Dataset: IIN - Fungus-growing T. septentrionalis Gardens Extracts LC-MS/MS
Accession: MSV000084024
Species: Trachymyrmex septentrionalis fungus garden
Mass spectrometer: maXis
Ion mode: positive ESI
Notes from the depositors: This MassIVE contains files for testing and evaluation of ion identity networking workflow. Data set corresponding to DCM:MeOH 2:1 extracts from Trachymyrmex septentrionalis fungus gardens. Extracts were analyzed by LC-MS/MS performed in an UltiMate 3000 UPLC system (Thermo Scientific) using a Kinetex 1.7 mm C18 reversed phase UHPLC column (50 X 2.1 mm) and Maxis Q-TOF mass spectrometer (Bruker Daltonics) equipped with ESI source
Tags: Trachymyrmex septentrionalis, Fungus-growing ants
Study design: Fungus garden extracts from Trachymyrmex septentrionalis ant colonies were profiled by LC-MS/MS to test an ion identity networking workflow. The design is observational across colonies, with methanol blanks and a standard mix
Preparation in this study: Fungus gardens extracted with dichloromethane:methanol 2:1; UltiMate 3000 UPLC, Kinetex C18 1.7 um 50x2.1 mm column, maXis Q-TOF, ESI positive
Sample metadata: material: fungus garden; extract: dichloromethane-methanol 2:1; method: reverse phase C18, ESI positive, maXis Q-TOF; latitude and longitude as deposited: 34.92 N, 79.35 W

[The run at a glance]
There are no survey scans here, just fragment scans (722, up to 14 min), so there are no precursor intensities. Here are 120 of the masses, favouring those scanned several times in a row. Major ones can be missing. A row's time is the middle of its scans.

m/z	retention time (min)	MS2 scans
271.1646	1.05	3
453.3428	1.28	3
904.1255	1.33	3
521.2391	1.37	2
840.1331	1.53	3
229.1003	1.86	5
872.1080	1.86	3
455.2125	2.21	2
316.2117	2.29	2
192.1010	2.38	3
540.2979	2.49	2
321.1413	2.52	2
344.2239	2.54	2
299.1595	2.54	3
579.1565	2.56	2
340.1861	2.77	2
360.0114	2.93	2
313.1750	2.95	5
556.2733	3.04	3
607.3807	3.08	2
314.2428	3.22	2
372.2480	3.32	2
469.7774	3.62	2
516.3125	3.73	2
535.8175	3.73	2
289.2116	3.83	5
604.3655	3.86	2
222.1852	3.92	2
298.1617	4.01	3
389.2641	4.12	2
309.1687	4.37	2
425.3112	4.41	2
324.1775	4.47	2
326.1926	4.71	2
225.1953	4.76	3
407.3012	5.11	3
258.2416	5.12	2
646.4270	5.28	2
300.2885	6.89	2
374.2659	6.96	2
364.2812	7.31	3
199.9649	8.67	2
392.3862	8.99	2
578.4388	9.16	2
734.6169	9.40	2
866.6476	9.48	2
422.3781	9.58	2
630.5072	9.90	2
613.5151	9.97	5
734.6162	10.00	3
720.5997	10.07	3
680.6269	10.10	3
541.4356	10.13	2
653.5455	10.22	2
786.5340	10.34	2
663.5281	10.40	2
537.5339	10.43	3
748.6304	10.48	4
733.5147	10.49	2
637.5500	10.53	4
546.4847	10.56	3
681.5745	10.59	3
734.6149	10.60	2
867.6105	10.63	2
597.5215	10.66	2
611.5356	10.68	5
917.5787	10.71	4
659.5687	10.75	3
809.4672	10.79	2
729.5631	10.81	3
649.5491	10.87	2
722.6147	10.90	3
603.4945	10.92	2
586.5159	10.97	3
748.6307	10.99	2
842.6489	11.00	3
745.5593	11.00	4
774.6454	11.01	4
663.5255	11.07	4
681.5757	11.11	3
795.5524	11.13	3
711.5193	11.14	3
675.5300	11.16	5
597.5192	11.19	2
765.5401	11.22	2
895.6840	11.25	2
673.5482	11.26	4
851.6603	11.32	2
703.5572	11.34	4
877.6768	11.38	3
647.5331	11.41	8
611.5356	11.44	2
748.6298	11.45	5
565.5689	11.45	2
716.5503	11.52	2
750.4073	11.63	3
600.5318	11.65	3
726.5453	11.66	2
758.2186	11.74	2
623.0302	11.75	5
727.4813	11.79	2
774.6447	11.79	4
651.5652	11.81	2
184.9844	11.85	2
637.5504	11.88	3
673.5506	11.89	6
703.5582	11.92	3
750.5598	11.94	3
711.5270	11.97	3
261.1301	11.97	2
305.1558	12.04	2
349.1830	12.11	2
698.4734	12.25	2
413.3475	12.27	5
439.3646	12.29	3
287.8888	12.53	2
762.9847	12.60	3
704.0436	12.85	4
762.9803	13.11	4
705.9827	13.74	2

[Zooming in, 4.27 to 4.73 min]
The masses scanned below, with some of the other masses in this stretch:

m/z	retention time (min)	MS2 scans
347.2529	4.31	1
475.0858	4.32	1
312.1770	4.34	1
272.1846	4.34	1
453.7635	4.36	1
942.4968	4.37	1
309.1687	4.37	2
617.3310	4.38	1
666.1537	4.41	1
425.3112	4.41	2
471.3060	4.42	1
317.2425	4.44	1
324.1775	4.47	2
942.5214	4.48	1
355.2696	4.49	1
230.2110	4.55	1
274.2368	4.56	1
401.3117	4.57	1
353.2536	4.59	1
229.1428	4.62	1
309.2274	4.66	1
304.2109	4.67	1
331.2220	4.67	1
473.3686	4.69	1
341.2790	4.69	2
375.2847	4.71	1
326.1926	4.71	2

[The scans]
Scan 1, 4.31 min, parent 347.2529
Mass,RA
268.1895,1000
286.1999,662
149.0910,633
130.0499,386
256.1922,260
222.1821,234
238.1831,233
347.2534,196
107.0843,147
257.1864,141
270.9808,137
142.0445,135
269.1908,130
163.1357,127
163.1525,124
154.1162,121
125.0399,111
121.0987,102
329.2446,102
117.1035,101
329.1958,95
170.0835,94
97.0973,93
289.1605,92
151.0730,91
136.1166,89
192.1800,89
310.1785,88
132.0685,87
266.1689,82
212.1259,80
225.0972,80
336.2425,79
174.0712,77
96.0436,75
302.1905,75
Ranked ion formulas (unconfirmed): C17H35N2O5+ 0.84. Top candidate: [M+H]+ of C17H34N2O5. Under C17H35N2O5+: assigned product ions: 329.2446 C17H33N2O4+, 286.1999 C15H28NO4+, 268.1895 C15H26NO3+, 257.1864 C13H25N2O3+, 256.1922 C14H26NO3+, 149.0910 C5H13N2O3+, 130.0499 C5H8NO3+, 117.1035 C5H13N2O+, 107.0843 C8H11+, 96.0436 C5H6NO+. Neutral losses: H2O to 329.2446.

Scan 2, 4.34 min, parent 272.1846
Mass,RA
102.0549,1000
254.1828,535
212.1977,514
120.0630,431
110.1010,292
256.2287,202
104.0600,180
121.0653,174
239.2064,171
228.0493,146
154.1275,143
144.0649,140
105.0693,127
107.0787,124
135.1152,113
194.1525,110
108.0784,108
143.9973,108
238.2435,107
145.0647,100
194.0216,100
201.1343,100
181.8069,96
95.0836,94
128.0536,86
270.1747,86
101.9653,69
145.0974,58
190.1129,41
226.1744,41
Ion C14H26NO4+, likely [M+H]+ of C14H25NO4; structure open. Much of the strong signal is not assigned to this ion.

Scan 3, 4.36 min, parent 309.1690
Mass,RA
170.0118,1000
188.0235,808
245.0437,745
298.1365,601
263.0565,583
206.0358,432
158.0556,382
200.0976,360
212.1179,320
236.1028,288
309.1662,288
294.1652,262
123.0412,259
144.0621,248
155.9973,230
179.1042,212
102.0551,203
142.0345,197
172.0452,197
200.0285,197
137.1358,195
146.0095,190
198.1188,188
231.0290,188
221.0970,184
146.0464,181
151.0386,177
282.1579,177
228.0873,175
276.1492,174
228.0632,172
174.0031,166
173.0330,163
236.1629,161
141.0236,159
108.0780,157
Neutral losses: HCN to 282.1579. Small ions: 102.0551 C4H8NO2+.

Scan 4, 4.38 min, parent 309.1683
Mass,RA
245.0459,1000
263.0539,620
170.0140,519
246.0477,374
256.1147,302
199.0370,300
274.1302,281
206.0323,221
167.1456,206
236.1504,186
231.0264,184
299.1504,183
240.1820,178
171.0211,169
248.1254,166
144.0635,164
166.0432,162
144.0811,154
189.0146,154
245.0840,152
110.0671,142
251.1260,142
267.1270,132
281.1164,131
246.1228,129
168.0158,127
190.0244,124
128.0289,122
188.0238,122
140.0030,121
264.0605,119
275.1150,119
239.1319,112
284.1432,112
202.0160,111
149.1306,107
Neutral losses: H2O + NH3 to 274.1302. Small ions: 144.0811 C10H10N+.

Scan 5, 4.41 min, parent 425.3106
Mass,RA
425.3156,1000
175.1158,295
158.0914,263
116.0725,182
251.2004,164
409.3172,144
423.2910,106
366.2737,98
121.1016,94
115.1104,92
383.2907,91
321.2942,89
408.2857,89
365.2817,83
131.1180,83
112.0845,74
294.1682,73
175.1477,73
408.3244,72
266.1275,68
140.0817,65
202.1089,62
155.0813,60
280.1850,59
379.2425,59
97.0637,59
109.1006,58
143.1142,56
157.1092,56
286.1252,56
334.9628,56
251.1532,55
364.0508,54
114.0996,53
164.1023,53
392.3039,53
Tentative composition C22H41N4O4+. Confidence 0.79.
Annotated peaks: 109.1006 C8H13+; 121.1016 C9H13+; 131.1180 C6H15N2O+; 140.0817 C6H10N3O+; 155.0813 C7H11N2O2+; 157.1092 C6H13N4O+; 158.0914 C6H12N3O2+; 164.1023 C5H14N3O3+; 175.1477 C13H19+; 202.1089 C9H16NO4+; 251.2004 C16H27O2+; 365.2817 C21H37N2O3+; 366.2737 C20H36N3O3+; 383.2907 C21H39N2O4+; 408.2857 C22H38N3O4+; 425.3156 C22H41N4O4+ (precursor)

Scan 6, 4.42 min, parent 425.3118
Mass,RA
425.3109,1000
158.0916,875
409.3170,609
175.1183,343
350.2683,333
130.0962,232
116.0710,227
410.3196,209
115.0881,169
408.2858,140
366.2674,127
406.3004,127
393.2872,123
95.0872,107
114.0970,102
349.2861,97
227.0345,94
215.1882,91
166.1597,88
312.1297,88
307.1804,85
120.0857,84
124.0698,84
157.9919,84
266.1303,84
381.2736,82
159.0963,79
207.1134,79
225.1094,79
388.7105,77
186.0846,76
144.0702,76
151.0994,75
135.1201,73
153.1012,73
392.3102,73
Tentative composition C22H41N4O4+. Confidence 0.65.
Annotated peaks: 116.0710 C5H10NO2+; 130.0962 C5H12N3O+; 153.1012 C8H13N2O+; 158.0916 C6H12N3O2+; 166.1597 C11H20N+; 175.1183 C6H15N4O2+; 207.1134 C11H15N2O2+; 349.2861 C21H37N2O2+; 350.2683 C21H36NO3+; 381.2736 C21H37N2O4+; 393.2872 C21H37N4O3+; 408.2858 C22H38N3O4+; 425.3109 C22H41N4O4+ (precursor)

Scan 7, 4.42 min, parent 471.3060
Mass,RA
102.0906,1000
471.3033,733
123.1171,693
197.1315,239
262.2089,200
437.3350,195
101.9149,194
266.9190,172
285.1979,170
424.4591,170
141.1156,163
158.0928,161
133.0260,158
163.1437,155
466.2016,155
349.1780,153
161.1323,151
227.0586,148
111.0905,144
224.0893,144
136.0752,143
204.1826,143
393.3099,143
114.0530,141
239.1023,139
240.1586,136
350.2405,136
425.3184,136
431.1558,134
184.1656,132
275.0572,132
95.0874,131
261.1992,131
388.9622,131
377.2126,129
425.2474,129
Small ions: 161.1323 C12H17+, 123.1171 C9H15+.

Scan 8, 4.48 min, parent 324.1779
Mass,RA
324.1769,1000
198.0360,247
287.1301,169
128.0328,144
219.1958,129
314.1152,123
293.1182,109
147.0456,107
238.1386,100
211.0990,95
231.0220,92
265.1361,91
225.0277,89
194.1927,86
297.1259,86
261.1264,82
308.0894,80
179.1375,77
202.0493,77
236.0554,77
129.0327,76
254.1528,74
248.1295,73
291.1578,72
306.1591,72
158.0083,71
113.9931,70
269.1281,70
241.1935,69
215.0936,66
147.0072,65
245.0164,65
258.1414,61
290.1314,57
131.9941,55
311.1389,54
Unknown.

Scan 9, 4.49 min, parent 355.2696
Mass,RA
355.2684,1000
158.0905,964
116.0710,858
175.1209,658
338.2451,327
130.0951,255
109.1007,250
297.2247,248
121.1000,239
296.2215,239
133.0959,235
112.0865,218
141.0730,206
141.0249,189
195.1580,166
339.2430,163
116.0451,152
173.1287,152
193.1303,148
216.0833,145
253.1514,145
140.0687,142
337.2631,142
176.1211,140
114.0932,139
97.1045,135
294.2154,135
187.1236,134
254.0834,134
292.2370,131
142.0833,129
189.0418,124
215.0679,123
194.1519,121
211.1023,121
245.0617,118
Ion C18H35N4O3+, likely [M+H]+ of C18H34N4O3; structure open. Confidence 0.79. Likely class: Carboxylic acids and derivatives.
Annotated peaks: 109.1007 C8H13+; 112.0865 C5H10N3+; 116.0451 C3H6N3O2+; 116.0710 C5H10NO2+; 121.1000 C9H13+; 133.0959 C5H13N2O2+; 173.1287 C8H17N2O2+; 187.1236 C12H15N2+; 193.1303 C6H17N4O3+; 292.2370 C17H30N3O+; 294.2154 C16H28N3O2+; 296.2215 C17H30NO3+; 338.2451 C18H32N3O3+; 355.2684 C18H35N4O3+ (precursor)

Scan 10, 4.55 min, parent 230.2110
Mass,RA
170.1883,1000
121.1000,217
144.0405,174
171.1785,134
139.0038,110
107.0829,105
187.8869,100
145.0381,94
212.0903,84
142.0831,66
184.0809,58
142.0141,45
Tentative composition C13H28NO2+. Much of the strong signal is not assigned to this ion.

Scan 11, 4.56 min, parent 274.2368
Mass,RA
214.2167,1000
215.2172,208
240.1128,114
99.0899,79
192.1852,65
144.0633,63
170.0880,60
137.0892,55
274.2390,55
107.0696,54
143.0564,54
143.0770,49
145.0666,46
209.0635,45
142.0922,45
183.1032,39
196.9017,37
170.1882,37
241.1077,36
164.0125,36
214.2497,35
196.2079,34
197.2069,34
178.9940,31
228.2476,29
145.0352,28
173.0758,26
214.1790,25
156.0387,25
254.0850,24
Ion C15H32NO3+, likely [M+H]+ of C15H31NO3; structure open. Confidence 0.75.
Annotated peaks: 107.0696 C4H11O3+; 214.2167 C13H28NO+; 274.2390 C15H32NO3+ (precursor)

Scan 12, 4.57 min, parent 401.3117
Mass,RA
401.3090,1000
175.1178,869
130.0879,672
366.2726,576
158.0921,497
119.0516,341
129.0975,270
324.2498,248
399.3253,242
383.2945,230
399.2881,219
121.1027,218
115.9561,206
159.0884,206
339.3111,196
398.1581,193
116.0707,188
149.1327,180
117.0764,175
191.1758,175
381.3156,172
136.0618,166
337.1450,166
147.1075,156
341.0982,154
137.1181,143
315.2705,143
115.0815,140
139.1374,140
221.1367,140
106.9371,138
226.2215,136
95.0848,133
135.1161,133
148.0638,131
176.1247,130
Ion C20H41N4O4+, likely [M+H]+ of C20H40N4O4; structure open.

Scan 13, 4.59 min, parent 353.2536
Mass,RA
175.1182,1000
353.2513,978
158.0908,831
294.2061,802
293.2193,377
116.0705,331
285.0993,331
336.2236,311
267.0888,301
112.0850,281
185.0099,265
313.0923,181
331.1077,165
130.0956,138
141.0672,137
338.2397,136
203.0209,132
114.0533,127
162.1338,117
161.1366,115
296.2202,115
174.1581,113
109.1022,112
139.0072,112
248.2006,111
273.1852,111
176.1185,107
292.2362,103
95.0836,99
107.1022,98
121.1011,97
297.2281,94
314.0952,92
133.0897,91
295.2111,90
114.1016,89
Tentative composition C18H33N4O3+.

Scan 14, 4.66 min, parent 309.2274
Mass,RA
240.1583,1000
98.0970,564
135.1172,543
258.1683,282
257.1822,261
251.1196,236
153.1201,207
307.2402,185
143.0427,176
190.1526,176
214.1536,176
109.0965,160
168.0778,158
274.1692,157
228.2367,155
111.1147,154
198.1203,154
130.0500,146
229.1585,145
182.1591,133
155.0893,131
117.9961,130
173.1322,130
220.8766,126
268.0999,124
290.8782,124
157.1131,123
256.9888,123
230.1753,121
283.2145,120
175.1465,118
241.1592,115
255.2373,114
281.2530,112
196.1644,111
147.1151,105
Small ions: 135.1172 C10H15+, 98.0970 C6H12N+.

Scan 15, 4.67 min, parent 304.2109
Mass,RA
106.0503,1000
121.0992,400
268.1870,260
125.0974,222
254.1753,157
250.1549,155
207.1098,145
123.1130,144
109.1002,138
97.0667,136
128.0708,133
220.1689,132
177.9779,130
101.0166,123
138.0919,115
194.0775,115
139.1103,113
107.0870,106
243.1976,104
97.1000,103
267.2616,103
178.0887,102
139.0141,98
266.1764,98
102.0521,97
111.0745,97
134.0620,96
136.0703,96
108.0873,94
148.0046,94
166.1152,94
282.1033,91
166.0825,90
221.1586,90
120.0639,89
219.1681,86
Small ions: 106.0503 C3H8NO3+, 97.1000 C7H13+.

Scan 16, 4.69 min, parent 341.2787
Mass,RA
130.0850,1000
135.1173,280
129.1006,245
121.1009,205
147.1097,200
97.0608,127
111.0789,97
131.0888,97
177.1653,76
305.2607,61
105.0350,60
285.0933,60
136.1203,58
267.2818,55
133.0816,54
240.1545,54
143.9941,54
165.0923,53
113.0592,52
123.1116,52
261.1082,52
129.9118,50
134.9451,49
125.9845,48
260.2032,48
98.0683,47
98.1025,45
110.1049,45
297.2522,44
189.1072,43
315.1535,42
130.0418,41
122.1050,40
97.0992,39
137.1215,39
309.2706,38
Ion C19H37N2O3+, likely [M+H]+ of C19H36N2O3; structure open. Confidence 0.82. Likely class: Carboxylic acids and derivatives.
Annotated peaks: 113.0592 C6H9O2+; 121.1009 C9H13+; 130.0850 C6H12NO2+; 135.1173 C10H15+; 165.0923 C10H13O2+; 297.2522 C17H33N2O2+; 305.2607 C19H33N2O+

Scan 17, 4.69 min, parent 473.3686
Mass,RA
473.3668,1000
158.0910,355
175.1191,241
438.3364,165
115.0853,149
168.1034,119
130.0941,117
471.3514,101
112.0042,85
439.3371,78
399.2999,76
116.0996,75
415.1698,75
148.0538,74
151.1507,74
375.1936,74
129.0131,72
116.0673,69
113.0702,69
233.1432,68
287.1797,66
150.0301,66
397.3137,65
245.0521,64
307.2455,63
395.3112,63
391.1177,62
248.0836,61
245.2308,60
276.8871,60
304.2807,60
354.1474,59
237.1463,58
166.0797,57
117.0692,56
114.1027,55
Small ions: 115.0853 C5H11N2O+, 112.0042 C4H2NO3+.

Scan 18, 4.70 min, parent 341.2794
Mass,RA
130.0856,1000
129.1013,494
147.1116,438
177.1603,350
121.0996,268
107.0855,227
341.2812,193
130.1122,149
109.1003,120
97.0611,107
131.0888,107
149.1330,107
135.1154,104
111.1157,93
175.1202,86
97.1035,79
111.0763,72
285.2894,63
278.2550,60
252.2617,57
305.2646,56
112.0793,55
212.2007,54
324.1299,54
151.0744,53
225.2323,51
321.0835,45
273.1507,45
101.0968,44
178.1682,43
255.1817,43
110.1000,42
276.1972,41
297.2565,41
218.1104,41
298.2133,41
A weak lead: FA 13:1 amide of lysine, C19H36N2O3, [M+H]+. Confidence 0.58.
Annotated peaks: 101.0968 C6H13O+; 107.0855 C8H11+; 109.1003 C8H13+; 111.1157 C8H15+; 129.1013 C6H13N2O+; 130.0856 C6H12NO2+; 135.1154 C10H15+; 147.1116 C6H15N2O2+; 149.1330 C11H17+; 151.0744 C9H11O2+; 177.1603 C8H21N2O2+; 212.2007 C13H26NO+; 225.2323 C14H29N2+; 285.2894 C17H37N2O+; 341.2812 C19H37N2O3+ (precursor)

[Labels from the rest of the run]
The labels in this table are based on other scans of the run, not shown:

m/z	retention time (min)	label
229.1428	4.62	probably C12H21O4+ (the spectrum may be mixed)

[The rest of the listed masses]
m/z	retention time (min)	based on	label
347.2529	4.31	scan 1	not assigned
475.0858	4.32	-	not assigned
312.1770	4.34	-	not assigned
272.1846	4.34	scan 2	probably C14H25NO4 [M+H]+ (the spectrum may be mixed)
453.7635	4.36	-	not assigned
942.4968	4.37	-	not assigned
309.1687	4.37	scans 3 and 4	not assigned
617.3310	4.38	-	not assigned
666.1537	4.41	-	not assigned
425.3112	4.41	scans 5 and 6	tentatively C22H41N4O4+
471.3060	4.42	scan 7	not assigned
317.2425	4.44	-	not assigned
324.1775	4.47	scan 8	not assigned
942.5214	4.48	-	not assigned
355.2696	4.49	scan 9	probably C18H34N4O3 [M+H]+
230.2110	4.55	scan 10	tentatively C13H28NO2+ (the spectrum may be mixed)
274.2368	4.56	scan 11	probably C15H31NO3 [M+H]+
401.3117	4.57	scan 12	probably C20H40N4O4 [M+H]+
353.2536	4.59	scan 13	tentatively C18H33N4O3+
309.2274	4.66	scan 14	not assigned
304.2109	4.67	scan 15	not assigned
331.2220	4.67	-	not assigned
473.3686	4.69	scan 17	not assigned
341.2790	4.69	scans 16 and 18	tentatively FA 13:1 amide of lysine, C19H36N2O3 [M+H]+
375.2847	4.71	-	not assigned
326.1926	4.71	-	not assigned